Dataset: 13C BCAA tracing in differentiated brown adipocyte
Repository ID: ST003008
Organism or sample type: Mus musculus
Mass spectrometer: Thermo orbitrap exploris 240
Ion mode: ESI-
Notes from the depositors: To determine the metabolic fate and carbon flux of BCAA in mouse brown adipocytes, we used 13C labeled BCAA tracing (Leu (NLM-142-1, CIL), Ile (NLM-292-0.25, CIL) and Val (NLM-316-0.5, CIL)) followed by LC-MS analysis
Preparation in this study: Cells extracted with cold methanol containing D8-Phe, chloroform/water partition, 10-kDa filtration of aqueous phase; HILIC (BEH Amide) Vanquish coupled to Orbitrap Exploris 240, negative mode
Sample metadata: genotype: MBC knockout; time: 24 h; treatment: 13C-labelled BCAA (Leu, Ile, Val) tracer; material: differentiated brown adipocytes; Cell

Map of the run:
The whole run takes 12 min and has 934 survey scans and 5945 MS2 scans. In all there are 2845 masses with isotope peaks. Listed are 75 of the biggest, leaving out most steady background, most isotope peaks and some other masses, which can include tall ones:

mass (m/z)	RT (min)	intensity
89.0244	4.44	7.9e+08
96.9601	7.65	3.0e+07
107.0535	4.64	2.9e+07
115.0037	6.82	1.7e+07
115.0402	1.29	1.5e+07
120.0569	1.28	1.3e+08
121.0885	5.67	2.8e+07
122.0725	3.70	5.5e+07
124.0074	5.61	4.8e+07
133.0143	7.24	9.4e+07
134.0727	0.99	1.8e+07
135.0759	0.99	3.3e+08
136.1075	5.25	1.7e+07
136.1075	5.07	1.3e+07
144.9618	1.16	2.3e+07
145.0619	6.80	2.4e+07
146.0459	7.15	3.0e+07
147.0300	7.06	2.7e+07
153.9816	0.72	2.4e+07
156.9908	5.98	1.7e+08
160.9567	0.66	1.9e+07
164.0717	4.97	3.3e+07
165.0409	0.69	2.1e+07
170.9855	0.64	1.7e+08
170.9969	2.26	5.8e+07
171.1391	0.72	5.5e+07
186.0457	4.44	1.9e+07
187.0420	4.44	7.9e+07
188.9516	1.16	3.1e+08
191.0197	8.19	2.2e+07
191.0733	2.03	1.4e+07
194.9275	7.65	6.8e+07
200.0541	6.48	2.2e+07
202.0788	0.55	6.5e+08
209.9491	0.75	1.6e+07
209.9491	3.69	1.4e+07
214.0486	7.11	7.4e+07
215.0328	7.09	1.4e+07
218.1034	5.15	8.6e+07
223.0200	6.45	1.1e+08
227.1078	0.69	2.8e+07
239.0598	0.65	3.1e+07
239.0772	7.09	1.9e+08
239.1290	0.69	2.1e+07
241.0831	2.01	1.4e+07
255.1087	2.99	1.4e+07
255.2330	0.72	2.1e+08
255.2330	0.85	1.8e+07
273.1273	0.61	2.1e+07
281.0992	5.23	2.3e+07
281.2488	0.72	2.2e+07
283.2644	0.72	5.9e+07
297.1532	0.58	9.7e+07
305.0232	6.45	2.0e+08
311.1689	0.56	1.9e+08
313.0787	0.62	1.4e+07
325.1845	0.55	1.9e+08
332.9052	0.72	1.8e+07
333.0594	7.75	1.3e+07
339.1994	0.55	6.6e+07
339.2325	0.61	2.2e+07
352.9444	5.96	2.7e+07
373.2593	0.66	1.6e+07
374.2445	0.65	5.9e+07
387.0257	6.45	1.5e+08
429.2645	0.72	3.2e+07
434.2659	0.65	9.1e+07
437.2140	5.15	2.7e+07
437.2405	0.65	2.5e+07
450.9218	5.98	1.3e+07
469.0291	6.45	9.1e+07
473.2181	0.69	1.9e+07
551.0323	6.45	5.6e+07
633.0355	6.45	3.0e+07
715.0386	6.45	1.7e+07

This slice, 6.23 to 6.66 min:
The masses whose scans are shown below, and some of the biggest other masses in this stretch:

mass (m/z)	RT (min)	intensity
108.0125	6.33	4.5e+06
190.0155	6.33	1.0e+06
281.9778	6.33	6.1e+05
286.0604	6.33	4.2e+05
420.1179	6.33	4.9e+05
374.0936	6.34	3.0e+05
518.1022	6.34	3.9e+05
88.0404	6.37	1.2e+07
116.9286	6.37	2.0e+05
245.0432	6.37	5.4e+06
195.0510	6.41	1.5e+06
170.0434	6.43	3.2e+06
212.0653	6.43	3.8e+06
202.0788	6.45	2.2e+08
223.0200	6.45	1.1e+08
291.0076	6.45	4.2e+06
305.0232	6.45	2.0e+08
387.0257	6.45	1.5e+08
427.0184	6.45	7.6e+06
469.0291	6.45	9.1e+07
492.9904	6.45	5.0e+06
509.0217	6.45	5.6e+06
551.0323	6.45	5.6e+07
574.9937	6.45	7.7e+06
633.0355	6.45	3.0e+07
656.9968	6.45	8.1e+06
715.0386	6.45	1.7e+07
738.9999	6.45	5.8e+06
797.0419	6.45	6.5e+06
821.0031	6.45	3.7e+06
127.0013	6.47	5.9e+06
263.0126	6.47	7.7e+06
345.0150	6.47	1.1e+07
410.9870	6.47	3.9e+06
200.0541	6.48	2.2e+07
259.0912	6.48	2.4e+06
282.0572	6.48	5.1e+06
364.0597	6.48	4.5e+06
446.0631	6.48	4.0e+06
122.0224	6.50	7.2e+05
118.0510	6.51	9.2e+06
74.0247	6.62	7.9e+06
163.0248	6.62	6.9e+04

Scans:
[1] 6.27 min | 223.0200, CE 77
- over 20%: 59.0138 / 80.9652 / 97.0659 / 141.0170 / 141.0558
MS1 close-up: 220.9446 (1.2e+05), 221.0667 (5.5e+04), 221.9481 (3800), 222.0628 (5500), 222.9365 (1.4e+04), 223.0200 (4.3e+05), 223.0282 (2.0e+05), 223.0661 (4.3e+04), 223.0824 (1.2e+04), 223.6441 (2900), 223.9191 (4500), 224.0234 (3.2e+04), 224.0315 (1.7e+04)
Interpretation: Reads as salt cluster ion (C6H9O6Na2-). This scan alone may not settle the call. (p = 0.95)

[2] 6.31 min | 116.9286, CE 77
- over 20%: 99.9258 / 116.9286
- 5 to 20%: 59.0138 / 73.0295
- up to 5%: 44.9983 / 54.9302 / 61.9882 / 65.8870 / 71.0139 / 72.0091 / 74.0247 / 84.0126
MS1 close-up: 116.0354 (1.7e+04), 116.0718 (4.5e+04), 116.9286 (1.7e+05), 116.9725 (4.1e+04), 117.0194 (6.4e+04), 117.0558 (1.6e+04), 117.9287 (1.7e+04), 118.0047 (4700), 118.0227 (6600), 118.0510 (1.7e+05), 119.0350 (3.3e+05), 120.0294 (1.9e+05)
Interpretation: Formula: undetermined. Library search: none.

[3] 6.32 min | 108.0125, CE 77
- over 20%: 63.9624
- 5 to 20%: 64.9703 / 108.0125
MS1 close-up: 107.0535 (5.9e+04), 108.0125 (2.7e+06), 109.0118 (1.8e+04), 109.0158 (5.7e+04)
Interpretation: Likely Hypotaurine, NCCS(=O)O (C2H7NO2S, [M-H]-). (p = 0.72).
Annotated peaks: 108.0125: C2H6NO2S- precursor | 64.9703: HO2S- (loss of C2H5N)
Structure candidates for C2H7NO2S [M-H]-, most likely first: Hypotaurine, NCCS(=O)O, p=0.72 | [methyl(sulfino)amino]methane, CN(C)S(=O)O, p=0.13 | CCN[SH](=O)=O, p=0.03 | other, p=0.12

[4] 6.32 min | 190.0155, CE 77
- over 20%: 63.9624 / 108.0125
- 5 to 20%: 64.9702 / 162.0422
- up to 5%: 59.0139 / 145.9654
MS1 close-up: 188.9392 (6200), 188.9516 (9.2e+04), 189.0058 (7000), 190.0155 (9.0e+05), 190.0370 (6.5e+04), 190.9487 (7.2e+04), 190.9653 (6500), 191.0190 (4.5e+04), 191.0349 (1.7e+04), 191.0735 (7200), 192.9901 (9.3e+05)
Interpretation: Comes out with scan 3, and the two masses fit one molecule, C2H7NO2S, as [M-H]- there and [M-H+CH3COONa]- here. Without that clue: Ion formula probably C4H7F3NO2S-. (p = 0.57).
Annotated peaks: 108.0125: C2H6NO2S- (loss of C2HF3) | 64.9702: HO2S- (loss of C4H6F3N)
Structure candidates for C4H8F3NO2S [M-H]-, most likely first: 2,2,2-trifluoro-N,N-dimethylethanesulfonamide, CN(C)S(=O)(=O)CC(F)(F)F, p=0.11 | CN(C)S(=O)(=O)C(F)C(F)F (in silico), p=0.07 | other, p=0.82

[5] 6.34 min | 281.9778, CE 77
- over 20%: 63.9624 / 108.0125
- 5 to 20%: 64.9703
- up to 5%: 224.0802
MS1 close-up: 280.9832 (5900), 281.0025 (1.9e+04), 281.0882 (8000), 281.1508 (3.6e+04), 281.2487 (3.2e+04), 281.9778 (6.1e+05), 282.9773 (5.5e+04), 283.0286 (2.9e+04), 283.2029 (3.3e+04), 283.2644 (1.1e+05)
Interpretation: Reads as calcium adduct ion (CaC5H8NO10-). (p = 0.54)

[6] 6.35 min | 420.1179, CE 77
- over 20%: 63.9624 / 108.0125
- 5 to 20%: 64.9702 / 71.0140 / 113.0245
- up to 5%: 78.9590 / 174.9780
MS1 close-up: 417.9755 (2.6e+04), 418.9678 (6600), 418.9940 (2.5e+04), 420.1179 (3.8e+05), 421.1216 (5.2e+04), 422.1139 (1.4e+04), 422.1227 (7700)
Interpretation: By mass alone: 113.0245 C5H5O3-, 71.0140 C3H3O2-. Tentative formulas, best first: C13H26NO12S- 0.46. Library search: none.

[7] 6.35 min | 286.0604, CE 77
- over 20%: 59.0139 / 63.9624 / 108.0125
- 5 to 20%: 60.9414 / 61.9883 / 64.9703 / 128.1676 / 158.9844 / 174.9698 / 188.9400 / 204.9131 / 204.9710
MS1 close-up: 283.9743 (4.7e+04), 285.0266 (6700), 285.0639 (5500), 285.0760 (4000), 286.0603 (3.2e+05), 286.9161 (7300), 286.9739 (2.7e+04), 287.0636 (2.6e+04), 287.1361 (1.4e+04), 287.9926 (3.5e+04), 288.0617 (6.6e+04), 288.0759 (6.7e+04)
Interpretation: Tentative formulas, best first: C8H16NO8S- 0.58. Under C8H16NO8S-: fragment formulas: 174.9698 C5H3O5S-, 108.0125 C2H6NO2S-, 64.9703 HO2S-, 59.0139 C2H3O2-. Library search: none.

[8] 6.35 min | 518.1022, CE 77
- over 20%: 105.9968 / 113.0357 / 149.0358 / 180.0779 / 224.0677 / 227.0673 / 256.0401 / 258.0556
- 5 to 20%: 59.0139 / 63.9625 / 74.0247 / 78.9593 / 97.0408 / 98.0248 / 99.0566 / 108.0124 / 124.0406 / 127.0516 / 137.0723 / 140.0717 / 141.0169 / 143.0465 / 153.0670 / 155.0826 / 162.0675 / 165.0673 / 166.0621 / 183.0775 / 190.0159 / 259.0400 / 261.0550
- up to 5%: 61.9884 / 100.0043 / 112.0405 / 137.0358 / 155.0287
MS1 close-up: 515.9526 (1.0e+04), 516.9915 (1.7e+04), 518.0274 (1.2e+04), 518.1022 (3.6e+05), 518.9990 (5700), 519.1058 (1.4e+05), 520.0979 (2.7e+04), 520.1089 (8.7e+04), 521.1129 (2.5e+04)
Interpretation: C18H24N5O9S2-; most likely C18H25N5O9S2 as [M-H]-. No structure assigned. (p = 0.78).
Annotated peaks: 227.0673: C9H11N2O5- | 224.0677: C9H10N3O4- | 190.0159: C4H6N4O3S-• | 183.0775: C8H11N2O3- | 180.0779: C8H10N3O2- | 166.0621: C7H8N3O2- | 165.0673: C8H9N2O2- | 162.0675: C8H8N3O- | 155.0826: C7H11N2O2- | 155.0287: C6H7N2OS- | 153.0670: C7H9N2O2- | 149.0358: C7H5N2O2- | 143.0465: C5H7N2O3- | 141.0169: C2H9N2OS2- | 140.0717: C7H10NO2- | 137.0723: C7H9N2O- | 137.0358: C6H5N2O2- | 127.0516: C5H7N2O2- | 124.0406: C6H6NO2- | 113.0357: C4H5N2O2- | 112.0405: C5H6NO2- | 108.0124: C2H6NO2S- | 105.9968: C2H4NO2S- | 100.0043: C3H2NO3- | 99.0566: C4H7N2O- | 98.0248: C4H4NO2- | 97.0408: C4H5N2O- | 74.0247: C2H4NO2- | 59.0139: C2H3O2-
Structure candidates for C18H25N5O9S2 [M-H]-, most likely first: N#CCCC(=O)NC(CSSCC(NC(=O)CCC=O)C(=O)NCC(=O)O)C(=O)NCC(=O)O (in silico), p=0.13 | other, p=0.87

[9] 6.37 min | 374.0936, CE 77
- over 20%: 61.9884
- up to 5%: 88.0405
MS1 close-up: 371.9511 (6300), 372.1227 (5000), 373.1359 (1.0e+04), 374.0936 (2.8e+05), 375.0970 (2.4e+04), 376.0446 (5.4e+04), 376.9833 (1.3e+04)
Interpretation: Formula: undetermined. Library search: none.

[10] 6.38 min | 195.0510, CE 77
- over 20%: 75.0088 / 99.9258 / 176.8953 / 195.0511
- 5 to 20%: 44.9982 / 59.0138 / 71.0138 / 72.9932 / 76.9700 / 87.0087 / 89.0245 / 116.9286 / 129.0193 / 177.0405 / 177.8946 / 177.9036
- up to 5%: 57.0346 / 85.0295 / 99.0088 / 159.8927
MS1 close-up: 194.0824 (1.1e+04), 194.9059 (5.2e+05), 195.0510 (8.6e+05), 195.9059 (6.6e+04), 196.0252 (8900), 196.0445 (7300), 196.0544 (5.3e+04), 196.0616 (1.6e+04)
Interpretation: Likely Gluconic acid, O=C(O)C(O)C(O)C(O)C(O)CO or a close isomer (C6H12O7, [M-H]-). (p = 0.88).
Annotated peaks: 195.0511: C6H11O7- precursor | 177.0405: C6H9O6- (loss of H2O) | 129.0193: C5H5O4- | 89.0245: C3H5O3- (loss of C3H6O4) | 87.0087: C3H3O3- (loss of C3H8O4) | 85.0295: C4H5O2- (loss of C2H6O5) | 75.0088: C2H3O3- (loss of C4H8O4) | 72.9932: C2HO3- (loss of C4H10O4) | 71.0138: C3H3O2- (loss of C3H8O5) | 59.0138: C2H3O2- (loss of C4H8O5) | 44.9982: CHO2- (loss of C5H10O5)

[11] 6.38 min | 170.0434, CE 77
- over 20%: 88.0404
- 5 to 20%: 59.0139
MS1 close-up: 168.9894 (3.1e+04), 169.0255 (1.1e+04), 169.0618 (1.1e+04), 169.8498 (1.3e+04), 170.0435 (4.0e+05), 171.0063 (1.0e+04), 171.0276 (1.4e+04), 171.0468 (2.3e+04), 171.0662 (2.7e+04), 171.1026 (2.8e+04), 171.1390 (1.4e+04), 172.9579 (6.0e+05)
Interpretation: By mass alone: 88.0404 C3H6NO2-, 59.0139 C2H3O2-. Formula: undetermined. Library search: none.

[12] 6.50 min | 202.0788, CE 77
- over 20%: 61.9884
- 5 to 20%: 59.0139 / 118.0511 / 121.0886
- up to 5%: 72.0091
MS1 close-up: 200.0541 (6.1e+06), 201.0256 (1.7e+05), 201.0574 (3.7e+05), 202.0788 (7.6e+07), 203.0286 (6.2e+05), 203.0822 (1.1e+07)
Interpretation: Formula: undetermined. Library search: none.

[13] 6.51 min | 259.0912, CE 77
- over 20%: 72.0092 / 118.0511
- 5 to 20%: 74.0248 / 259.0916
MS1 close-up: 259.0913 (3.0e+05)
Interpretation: By mass alone: 118.0511 C4H8NO3-, 74.0248 C2H4NO2-, 72.0092 C2H2NO2-. Formula: undetermined. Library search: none.

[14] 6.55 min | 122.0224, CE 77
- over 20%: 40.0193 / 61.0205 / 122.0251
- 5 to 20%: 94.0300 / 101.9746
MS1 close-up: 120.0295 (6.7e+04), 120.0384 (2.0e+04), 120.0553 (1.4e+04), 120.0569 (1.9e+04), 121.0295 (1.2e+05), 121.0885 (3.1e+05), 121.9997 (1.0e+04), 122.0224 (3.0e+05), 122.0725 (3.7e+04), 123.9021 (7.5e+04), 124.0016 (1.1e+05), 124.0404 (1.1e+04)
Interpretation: Ion formula probably C6H4NO2-. (p = 0.72).
Annotated peaks: 122.0251: C6H4NO2- precursor | 94.0300: C5H4NO- (loss of CO) | 40.0193: C2H2N- (loss of C4H2O2)

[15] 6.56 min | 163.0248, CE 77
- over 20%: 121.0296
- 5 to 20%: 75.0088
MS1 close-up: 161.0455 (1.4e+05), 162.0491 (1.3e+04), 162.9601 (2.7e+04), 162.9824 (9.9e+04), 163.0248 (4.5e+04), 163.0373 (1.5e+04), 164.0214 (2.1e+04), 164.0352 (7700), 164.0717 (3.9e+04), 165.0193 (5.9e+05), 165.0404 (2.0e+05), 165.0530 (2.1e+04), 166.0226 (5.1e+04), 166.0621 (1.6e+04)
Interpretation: Ion formula probably C5H7O6-. Some main peaks are unassigned, so the spectrum may be mixed. The spectrum may be mixed.

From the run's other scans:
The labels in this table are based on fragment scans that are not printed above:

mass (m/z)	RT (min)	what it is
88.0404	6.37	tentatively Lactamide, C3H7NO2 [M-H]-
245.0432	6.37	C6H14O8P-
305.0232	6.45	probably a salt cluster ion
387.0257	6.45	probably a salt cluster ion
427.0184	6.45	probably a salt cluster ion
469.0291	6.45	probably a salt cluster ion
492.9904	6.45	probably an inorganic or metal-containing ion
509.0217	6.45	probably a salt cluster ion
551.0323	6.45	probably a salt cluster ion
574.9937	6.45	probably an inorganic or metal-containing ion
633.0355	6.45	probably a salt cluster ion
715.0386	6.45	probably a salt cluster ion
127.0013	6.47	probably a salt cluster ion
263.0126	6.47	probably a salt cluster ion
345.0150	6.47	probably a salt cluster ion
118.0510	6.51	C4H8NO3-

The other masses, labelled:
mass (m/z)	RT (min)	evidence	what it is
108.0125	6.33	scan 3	likely Hypotaurine, C2H7NO2S [M-H]-
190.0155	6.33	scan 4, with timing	tentatively C4H7F3NO2S-, though it may just be [M-H+CH3COONa]- of the molecule that gives 108.0125 (likely Hypotaurine)
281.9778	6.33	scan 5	probably a calcium adduct ion
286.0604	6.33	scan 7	not assigned
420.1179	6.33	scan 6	not assigned
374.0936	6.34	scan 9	not assigned
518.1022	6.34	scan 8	probably C18H25N5O9S2 [M-H]-
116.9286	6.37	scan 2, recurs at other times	not assigned (perhaps background, or a peak's tail)
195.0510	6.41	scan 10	likely Gluconic acid or an isomer, C6H12O7 [M-H]-
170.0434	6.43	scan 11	not assigned
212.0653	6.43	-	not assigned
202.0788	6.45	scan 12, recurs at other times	not assigned (perhaps background, or a peak's tail)
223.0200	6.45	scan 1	probably a salt cluster ion
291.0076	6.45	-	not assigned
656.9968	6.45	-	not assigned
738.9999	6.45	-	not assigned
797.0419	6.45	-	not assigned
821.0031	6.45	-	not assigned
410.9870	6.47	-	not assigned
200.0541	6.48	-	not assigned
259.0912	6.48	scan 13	not assigned
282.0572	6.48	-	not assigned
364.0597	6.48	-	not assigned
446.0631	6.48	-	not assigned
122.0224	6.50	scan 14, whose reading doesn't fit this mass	not assigned
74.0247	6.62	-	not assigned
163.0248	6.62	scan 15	tentatively C5H7O6- (the spectrum may be mixed)